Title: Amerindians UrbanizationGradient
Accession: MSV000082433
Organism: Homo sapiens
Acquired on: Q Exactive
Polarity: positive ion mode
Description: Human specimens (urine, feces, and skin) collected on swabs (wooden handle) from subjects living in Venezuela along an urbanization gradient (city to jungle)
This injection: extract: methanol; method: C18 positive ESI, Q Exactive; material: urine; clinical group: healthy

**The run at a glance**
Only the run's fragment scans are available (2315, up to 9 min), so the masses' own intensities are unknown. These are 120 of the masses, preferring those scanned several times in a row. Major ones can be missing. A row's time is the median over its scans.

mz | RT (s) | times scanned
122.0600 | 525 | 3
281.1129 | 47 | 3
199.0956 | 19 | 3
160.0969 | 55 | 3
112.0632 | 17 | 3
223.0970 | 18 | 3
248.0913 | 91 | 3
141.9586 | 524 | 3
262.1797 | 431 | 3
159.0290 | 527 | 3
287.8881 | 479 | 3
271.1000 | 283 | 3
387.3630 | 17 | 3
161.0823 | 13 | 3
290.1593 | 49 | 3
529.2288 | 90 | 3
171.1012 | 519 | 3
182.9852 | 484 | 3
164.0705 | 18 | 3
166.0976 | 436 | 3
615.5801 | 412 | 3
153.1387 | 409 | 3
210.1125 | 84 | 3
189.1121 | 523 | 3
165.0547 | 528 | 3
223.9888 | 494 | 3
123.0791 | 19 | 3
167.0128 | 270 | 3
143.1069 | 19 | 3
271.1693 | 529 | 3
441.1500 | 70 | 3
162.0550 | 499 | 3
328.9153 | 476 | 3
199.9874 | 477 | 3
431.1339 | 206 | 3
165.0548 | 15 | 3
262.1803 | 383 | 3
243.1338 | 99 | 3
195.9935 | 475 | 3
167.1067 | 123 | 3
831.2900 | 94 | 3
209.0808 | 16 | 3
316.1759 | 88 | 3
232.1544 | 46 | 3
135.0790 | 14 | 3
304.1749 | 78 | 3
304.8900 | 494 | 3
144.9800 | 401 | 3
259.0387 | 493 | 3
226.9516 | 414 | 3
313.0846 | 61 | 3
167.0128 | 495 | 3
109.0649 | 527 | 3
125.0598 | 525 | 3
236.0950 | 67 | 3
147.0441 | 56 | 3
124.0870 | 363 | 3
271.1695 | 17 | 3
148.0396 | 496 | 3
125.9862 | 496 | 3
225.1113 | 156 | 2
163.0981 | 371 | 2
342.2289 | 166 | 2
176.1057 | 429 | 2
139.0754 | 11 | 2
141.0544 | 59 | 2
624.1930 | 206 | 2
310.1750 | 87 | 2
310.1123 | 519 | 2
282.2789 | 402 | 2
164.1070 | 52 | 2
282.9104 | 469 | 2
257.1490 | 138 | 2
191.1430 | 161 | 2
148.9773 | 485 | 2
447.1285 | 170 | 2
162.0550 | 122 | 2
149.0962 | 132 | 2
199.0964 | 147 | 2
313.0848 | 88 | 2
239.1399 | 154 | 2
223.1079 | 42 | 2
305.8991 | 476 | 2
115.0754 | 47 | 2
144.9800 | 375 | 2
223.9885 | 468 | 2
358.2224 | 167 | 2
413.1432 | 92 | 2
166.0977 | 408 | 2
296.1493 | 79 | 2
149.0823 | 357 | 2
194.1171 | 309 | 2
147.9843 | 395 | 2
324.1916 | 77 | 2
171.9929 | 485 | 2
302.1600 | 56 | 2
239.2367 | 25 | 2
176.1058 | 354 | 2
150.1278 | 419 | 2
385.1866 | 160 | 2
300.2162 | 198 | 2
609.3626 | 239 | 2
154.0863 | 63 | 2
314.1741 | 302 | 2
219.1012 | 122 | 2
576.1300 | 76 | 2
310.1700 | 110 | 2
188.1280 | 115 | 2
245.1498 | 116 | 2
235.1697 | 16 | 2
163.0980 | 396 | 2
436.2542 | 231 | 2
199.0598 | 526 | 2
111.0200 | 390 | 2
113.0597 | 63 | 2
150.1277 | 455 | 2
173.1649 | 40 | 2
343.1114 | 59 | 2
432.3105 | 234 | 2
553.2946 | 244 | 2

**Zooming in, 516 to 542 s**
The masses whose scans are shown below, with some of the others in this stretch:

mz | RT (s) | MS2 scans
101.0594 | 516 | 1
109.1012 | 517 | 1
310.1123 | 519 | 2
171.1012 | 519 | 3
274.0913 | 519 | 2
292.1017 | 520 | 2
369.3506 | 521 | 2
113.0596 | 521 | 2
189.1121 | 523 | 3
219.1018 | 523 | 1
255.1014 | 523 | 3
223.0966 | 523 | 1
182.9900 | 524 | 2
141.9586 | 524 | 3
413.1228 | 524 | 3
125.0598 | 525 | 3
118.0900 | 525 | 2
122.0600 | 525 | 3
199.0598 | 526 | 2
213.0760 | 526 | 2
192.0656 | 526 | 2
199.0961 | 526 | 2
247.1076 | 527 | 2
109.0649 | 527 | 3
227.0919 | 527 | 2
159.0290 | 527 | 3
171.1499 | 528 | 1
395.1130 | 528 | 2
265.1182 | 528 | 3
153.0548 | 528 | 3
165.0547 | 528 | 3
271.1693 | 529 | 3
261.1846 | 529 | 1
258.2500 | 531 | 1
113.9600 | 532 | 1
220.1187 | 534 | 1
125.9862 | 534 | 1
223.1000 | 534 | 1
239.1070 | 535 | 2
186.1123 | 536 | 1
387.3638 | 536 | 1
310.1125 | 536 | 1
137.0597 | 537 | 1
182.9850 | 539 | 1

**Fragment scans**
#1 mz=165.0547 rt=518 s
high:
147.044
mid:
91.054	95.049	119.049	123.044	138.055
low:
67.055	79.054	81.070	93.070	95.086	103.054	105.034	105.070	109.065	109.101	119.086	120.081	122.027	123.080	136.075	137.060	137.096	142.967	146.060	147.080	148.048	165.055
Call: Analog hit: 3,4-dihydroxyphenylglycol | OCC(O)c1ccc(O)c(O)c1 | [M+H-H2O]+ | delta +12.0000 | +C. Ion formula C9H9O3+. Treat the relationship as a lead only.
Fragment ions: 165.055: C9H9O3+ precursor; 147.044: C9H7O2+; 137.060: C8H9O2+; 123.044: C7H7O2+; 119.049: C8H7O+; 109.065: C7H9O+; 105.034: C7H5O+; 95.049: C6H7O+; 93.070: C7H9+; 91.054: C7H7+; 81.070: C6H9+; 79.054: C6H7+

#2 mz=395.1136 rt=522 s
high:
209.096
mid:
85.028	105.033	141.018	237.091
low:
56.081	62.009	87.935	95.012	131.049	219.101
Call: Tentatively Ketoprofen glucuronide, CC(C(=O)OC1OC(C(=O)O)C(O)C(O)C1O)c1cccc(C(=O)c2ccccc2)c1 or a related isomer (C22H22O9, [M+H-2H2O]+). Class: Benzene and substituted derivatives.
Fragment ions: 237.091: C16H13O2+; 209.096: C15H13O+; 141.018: C6H5O4+; 105.033: C7H5O+; 85.028: C4H5O2+
Ranked candidates: Ketoprofen glucuronide, CC(C(=O)OC1OC(C(=O)O)C(O)C(O)C1O)c1cccc(C(=O)c2ccccc2)c1 as [M+H-2H2O]+, p=37%; CC(C(=O)OCC(O)C1OC(=O)C(O)=C1O)c1cccc(C(=O)c2ccccc2)c1 as [M+H-H2O]+, p=11%; other, p=52%

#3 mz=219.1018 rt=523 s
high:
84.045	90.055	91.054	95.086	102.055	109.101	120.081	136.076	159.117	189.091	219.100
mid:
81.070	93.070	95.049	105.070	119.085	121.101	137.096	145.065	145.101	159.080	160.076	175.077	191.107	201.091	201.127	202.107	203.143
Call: Precursor loses H2O to 201.091, CO to 191.107, CH2O to 189.091, C2H2O3 to 145.101. Fragments with one fitting formula: 159.117 C12H15+, 145.101 C11H13+, 137.096 C9H13O+, 121.101 C9H13+, 119.085 C9H11+, 109.101 C8H13+, 105.070 C8H9+, 95.086 C7H11+, 95.049 C6H7O+, 93.070 C7H9+, 91.054 C7H7+, 84.045 C4H6NO+, 81.070 C6H9+. Commonly read as 91.054 (benzyl or tropylium), 84.045 (glutamate or glutamine fragment), though other structures fit.

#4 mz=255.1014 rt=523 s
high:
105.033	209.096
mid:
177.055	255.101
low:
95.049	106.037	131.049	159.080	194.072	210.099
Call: Putatively Ketoprofen (C16H14O3, [M+H]+): c1ccc(C(=O)c2ccccc2)cc1C(C)C(=O)O. Compound class: Benzenoids > Benzene and substituted derivatives.
Fragment ions: 255.101: C16H15O3+ precursor; 209.096: C15H13O+; 177.055: C10H9O3+ from *C(=O)c1cccc(C(C)C(=O)O)c1; 131.049: C9H7O+; 105.033: C7H5O+ benzoyl

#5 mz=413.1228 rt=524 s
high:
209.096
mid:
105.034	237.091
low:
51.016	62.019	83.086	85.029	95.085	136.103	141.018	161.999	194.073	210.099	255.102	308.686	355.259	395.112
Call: The ion is C22H21O8+. Class: Benzene and substituted derivatives.
Fragment ions: 395.112: C22H19O7+; 255.102: C16H15O3+; 237.091: C16H13O2+; 209.096: C15H13O+; 141.018: C6H5O4+; 105.034: C7H5O+; 85.029: C4H5O2+

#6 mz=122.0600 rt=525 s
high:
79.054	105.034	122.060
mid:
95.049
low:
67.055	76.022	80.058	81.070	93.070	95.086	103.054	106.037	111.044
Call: The ion is C7H8NO+. Class: Benzene and substituted derivatives.
Fragment ions: 122.060: C7H8NO+ precursor; 105.034: C7H5O+; 95.049: C6H7O+; 79.054: C6H7+

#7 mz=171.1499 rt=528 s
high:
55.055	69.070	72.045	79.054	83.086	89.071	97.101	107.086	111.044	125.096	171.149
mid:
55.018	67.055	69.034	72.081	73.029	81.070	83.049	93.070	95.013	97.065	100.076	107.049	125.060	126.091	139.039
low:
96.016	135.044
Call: The ion is C9H19N2O+.
Fragment ions: 171.149: C9H19N2O+ precursor; 126.091: C7H12NO+; 125.096: C8H13O+; 107.086: C8H11+; 100.076: C5H10NO+; 97.101: C7H13+; 97.065: C6H9O+; 93.070: C7H9+; 89.071: C3H9N2O+; 83.086: C6H11+; 83.049: C5H7O+; 81.070: C6H9+; 79.054: C6H7+; 72.081: C4H10N+; 72.045: C3H6NO+; 69.070: C5H9+; 69.034: C4H5O+; 67.055: C5H7+; 55.055: C4H7+; 55.018: C3H3O+

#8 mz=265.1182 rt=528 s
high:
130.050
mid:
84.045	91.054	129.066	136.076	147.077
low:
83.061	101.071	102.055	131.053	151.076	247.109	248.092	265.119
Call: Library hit: Phenylacetylglutamine; C13H16N2O4; [M+H]+; NC(=O)CCC(NC(=O)Cc1ccccc1)C(=O)O. (Carboxylic acids and derivatives).
Fragment ions: 265.119: C13H17N2O4+ precursor; 248.092: C13H14NO4+; 247.109: C13H15N2O3+; 147.077: C5H11N2O3+ from *NC(CCC(N)=O)C(=O)O; 136.076: C8H10NO+ from *NC(=O)Cc1ccccc1; 130.050: C5H8NO3+ from *C(CCC(N)=O)C(=O)O; 129.066: C5H9N2O2+; 102.055: C4H8NO2+; 101.071: C4H9N2O+; 91.054: C7H7+ benzyl/tropylium; 84.045: C4H6NO+; 83.061: C4H7N2+

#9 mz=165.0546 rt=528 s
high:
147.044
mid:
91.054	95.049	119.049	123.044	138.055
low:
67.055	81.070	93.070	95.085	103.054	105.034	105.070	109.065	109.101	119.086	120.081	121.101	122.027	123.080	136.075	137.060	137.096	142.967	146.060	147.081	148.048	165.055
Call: Level 3: related to the [M+H-H2O]+ ion of 3,4-dihydroxyphenylglycol, OCC(O)c1ccc(O)c(O)c1, with +C (+12.0000 Da). That gives C9H9O3+. The formula is firmer than the structure.
Fragment ions: 165.055: C9H9O3+ precursor; 147.044: C9H7O2+; 137.060: C8H9O2+; 123.044: C7H7O2+; 119.049: C8H7O+; 109.065: C7H9O+; 105.034: C7H5O+; 95.049: C6H7O+; 93.070: C7H9+; 91.054: C7H7+; 81.070: C6H9+

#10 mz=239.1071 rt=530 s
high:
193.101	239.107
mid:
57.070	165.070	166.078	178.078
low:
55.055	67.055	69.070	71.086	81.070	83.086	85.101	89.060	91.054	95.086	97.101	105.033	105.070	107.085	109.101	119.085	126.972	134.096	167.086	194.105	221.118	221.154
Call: Ion C16H15O2+, likely [M+H]+ of C16H14O2; structure open.
Fragment ions: 239.107: C16H15O2+ precursor; 193.101: C15H13+; 178.078: C14H10+•; 166.078: C13H10+•; 165.070: C13H9+; 81.070: C6H9+; 67.055: C5H7+; 57.070: C4H9+
Ranked candidates: Cicloprofen, CC(C(=O)O)c1ccc2c(c1)Cc1ccccc1-2 as [M+H]+, p=13%; 2-[4-[hydroxy(phenyl)methyl]phenyl]propanoic acid, CC(C(=O)O)c1ccc(C(O)c2ccccc2)cc1 as [M+H-H2O]+, p=5%; other, p=82%

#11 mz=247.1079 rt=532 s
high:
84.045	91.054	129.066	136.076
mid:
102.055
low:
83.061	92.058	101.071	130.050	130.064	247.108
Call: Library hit: Antineoplaston A10; C13H14N2O3; [M+H]+; O=C1CCC(NC(=O)Cc2ccccc2)C(=O)N1. A positional isomer or stereoisomer could give the same spectrum. Class: Carboxylic acids and derivatives.
Fragment ions: 247.108: C13H15N2O3+ precursor; 136.076: C8H10NO+ from *NC(=O)Cc1ccccc1; 129.066: C5H9N2O2+ from *NC1CCC(=O)NC1=O; 101.071: C4H9N2O+; 91.054: C7H7+ benzyl/tropylium; 84.045: C4H6NO+; 83.061: C4H7N2+

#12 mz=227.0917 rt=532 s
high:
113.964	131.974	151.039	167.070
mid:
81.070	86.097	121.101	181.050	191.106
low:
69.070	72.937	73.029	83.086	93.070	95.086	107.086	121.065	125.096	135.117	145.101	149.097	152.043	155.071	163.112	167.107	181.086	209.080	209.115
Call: Precursor loses C2H6O to 181.050, C2H4O2 to 167.070. Fragments with one fitting formula: 155.071 C8H11O3+, 149.097 C10H13O+, 125.096 C8H13O+, 121.101 C9H13+, 121.065 C8H9O+, 107.086 C8H11+, 95.086 C7H11+, 93.070 C7H9+, 83.086 C6H11+, 81.070 C6H9+, 73.029 C3H5O2+, 69.070 C5H9+.

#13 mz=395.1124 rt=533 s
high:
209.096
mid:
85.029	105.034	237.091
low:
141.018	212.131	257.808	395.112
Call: The ion is C22H19O7+. Class: Benzene and substituted derivatives.
Fragment ions: 395.112: C22H19O7+ precursor; 237.091: C16H13O2+; 209.096: C15H13O+; 141.018: C6H5O4+; 105.034: C7H5O+; 85.029: C4H5O2+

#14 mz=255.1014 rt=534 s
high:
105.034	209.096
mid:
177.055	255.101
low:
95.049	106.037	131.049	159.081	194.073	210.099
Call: [M+H]+, C16H14O3, CC(C(=O)O)c1cccc(C(=O)c2ccccc2)c1, Ketoprofen [level 2] Stereochemistry is not determined. Compound class: Benzenoids / Benzene and substituted derivatives.
Fragment ions: 255.101: C16H15O3+ precursor; 209.096: C15H13O+; 177.055: C10H9O3+ from *C(=O)c1cccc(C(C)C(=O)O)c1; 131.049: C9H7O+; 105.034: C7H5O+ benzoyl

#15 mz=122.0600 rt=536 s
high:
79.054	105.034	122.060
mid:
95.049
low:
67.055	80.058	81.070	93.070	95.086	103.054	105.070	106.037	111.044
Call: The ion is C7H8NO+. Class: Benzene and substituted derivatives.
Fragment ions: 122.060: C7H8NO+ precursor; 105.034: C7H5O+; 95.049: C6H7O+; 79.054: C6H7+

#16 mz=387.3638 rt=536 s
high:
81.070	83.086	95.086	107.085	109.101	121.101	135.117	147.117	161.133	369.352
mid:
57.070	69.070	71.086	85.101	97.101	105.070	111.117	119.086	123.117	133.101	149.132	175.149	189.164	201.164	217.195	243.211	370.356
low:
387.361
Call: Ion C27H47O+, likely [M+H]+ of C27H46O; structure open. Class: Steroids and steroid derivatives.
Fragment ions: 387.361: C27H47O+ precursor; 369.352: C27H45+; 243.211: C18H27+; 217.195: C16H25+; 201.164: C15H21+; 189.164: C14H21+; 175.149: C13H19+; 161.133: C12H17+; 149.132: C11H17+; 147.117: C11H15+; 135.117: C10H15+; 133.101: C10H13+; 123.117: C9H15+; 121.101: C9H13+; 119.086: C9H11+; 111.117: C8H15+; 109.101: C8H13+; 107.085: C8H11+; 105.070: C8H9+; 97.101: C7H13+; 95.086: C7H11+; 85.101: C6H13+; 83.086: C6H11+; 81.070: C6H9+; 71.086: C5H11+; 69.070: C5H9+; 57.070: C4H9+
Ranked candidates for C27H46O [M+H]+: Cholestan-3-One, CC(C)CCCC(C)C1CCC2C3CCC4CC(=O)CCC4(C)C3CCC12C, p=15%; CC(C)CCCC(C)C1CCC2C3CCC4CC(O)CCC45CC35CCC12C, p=5%; other, p=80%

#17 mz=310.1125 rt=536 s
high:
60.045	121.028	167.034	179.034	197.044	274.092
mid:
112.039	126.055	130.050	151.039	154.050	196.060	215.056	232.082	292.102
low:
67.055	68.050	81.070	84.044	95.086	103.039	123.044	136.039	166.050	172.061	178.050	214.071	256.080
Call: [M+H]+, C11H19NO9, CC(O)=NC1C(O)CC(O)(C(=O)O)OC1C(O)C(O)CO, N-acetylneuraminate [level 2] The isomer Aceneuramic acid (CC(=O)NC(C(O)CC(=O)C(=O)O)C(O)C(O)C(O)CO) fits about as well. (Organic oxygen compounds / Organooxygen compounds).
Fragment ions: 292.102: C11H18NO8+; 274.092: C11H16NO7+; 232.082: C9H14NO6+; 215.056: C9H11O6+; 214.071: C9H12NO5+; 197.044: C9H9O5+; 196.060: C9H10NO4+; 179.034: C9H7O4+; 178.050: C9H8NO3+; 172.061: C7H10NO4+; 167.034: C8H7O4+; 166.050: C8H8NO3+; 154.050: C7H8NO3+; 151.039: C8H7O3+; 136.039: C7H6NO2+; 130.050: C5H8NO3+; 126.055: C6H8NO2+; 123.044: C7H7O2+; 121.028: C7H5O2+; 112.039: C5H6NO2+; 103.039: C4H7O3+; 84.044: C4H6NO+; 68.050: C4H6N+; 60.045: C2H6NO+

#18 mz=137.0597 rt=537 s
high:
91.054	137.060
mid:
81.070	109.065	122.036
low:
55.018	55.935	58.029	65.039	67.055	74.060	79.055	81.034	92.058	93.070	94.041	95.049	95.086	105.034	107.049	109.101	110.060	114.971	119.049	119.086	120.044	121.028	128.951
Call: The ion is C8H9O2+.
Fragment ions: 137.060: C8H9O2+ precursor; 122.036: C7H6O2+•; 119.049: C8H7O+; 109.065: C7H9O+; 105.034: C7H5O+; 95.049: C6H7O+; 94.041: C6H6O+•; 93.070: C7H9+; 91.054: C7H7+; 81.070: C6H9+; 79.055: C6H7+; 67.055: C5H7+

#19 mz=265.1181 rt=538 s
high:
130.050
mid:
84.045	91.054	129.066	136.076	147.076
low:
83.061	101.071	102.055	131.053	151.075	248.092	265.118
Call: [M+H]+, C13H16N2O4, NC(=O)CCC(NC(=O)Cc1ccccc1)C(=O)O, Phenylacetylglutamine [level 2]. (Carboxylic acids and derivatives).
Fragment ions: 265.118: C13H17N2O4+ precursor; 248.092: C13H14NO4+; 147.076: C5H11N2O3+ from *NC(CCC(N)=O)C(=O)O; 136.076: C8H10NO+ from *NC(=O)Cc1ccccc1; 130.050: C5H8NO3+ from *C(CCC(N)=O)C(=O)O; 129.066: C5H9N2O2+; 102.055: C4H8NO2+; 101.071: C4H9N2O+; 91.054: C7H7+ benzyl/tropylium; 84.045: C4H6NO+; 83.061: C4H7N2+

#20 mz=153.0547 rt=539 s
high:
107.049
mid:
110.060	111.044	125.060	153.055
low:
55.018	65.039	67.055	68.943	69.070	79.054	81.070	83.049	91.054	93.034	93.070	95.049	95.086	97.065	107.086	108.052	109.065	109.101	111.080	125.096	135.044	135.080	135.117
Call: The ion is C8H9O3+.
Fragment ions: 153.055: C8H9O3+ precursor; 125.060: C7H9O2+; 111.044: C6H7O2+; 109.065: C7H9O+; 107.049: C7H7O+; 79.054: C6H7+

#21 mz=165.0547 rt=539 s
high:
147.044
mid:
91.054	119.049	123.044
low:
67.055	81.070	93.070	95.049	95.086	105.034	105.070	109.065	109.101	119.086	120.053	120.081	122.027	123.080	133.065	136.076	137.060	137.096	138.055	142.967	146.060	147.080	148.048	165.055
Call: Level 3: related to the [M+H-H2O]+ ion of 3,4-dihydroxyphenylglycol, OCC(O)c1ccc(O)c(O)c1, with +C (+12.0000 Da). Ion formula C9H9O3+. Treat the relationship as a lead only.
Fragment ions: 165.055: C9H9O3+ precursor; 147.044: C9H7O2+; 137.060: C8H9O2+; 123.044: C7H7O2+; 119.049: C8H7O+; 109.065: C7H9O+; 105.034: C7H5O+; 95.049: C6H7O+; 93.070: C7H9+; 91.054: C7H7+; 81.070: C6H9+

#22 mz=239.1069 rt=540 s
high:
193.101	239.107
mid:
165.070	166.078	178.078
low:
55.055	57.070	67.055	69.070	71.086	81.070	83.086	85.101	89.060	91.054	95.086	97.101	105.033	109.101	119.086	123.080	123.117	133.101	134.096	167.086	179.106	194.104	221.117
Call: The ion is C16H15O2+. Class: Fluorenes.
Fragment ions: 239.107: C16H15O2+ precursor; 193.101: C15H13+; 178.078: C14H10+•; 166.078: C13H10+•; 165.070: C13H9+; 57.070: C4H9+

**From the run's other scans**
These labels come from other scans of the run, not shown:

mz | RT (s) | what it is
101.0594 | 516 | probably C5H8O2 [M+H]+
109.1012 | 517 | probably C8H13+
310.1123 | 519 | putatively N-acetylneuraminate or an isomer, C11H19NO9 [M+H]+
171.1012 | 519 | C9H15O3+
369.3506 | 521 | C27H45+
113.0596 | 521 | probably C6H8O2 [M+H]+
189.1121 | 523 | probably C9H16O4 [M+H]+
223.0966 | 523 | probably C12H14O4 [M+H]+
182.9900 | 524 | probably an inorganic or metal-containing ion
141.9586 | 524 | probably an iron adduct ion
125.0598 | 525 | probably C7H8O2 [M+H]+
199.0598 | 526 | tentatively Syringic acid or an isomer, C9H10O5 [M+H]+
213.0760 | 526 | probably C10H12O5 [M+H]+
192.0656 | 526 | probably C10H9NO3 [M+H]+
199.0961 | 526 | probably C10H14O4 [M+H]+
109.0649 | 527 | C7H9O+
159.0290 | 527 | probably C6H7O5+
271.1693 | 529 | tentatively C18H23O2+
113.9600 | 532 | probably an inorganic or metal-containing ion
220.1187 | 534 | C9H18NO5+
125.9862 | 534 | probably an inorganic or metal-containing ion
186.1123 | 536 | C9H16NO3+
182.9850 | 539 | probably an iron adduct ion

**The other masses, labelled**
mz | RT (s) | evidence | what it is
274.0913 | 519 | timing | probably [M+H-2H2O]+ of the molecule that gives 310.1123 (putatively N-acetylneuraminate or an isomer)
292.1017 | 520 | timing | probably [M+H-H2O]+ of the molecule that gives 310.1123 (putatively N-acetylneuraminate or an isomer)
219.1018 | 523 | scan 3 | unlabelled
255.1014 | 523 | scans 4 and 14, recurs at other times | putatively Ketoprofen, C16H14O3 [M+H]+ (perhaps background, or a peak's tail)
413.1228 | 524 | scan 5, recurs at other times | C22H21O8+ (perhaps background, or a peak's tail)
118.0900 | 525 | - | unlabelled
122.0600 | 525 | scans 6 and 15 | C7H8NO+
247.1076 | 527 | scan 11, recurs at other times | putatively Antineoplaston A10, C13H14N2O3 [M+H]+ (perhaps background, or a peak's tail)
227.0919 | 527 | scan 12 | unlabelled
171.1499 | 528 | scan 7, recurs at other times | C9H19N2O+ (perhaps background, or a peak's tail)
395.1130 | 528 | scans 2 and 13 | tentatively Ketoprofen glucuronide or an isomer, C22H22O9 [M+H-2H2O]+
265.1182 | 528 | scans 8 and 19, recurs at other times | putatively Phenylacetylglutamine, C13H16N2O4 [M+H]+ (perhaps background, or a peak's tail)
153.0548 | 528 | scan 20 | C8H9O3+
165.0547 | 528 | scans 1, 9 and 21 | C9H9O3+
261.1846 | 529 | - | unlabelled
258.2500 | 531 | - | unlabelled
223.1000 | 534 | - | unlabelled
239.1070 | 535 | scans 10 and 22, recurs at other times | probably C16H14O2 [M+H]+ (perhaps background, or a peak's tail)
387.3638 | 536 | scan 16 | probably C27H46O [M+H]+
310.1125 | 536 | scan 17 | putatively N-acetylneuraminate or an isomer, C11H19NO9 [M+H]+
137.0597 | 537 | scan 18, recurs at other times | C8H9O2+ (perhaps background, or a peak's tail)

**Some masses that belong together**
- At 519 s, 3 masses probably come from one molecule, putatively N-acetylneuraminate or an isomer (C11H19NO9): 310.1123 [M+H]+, 292.1017 [M+H-H2O]+ and 274.0913 [M+H-2H2O]+.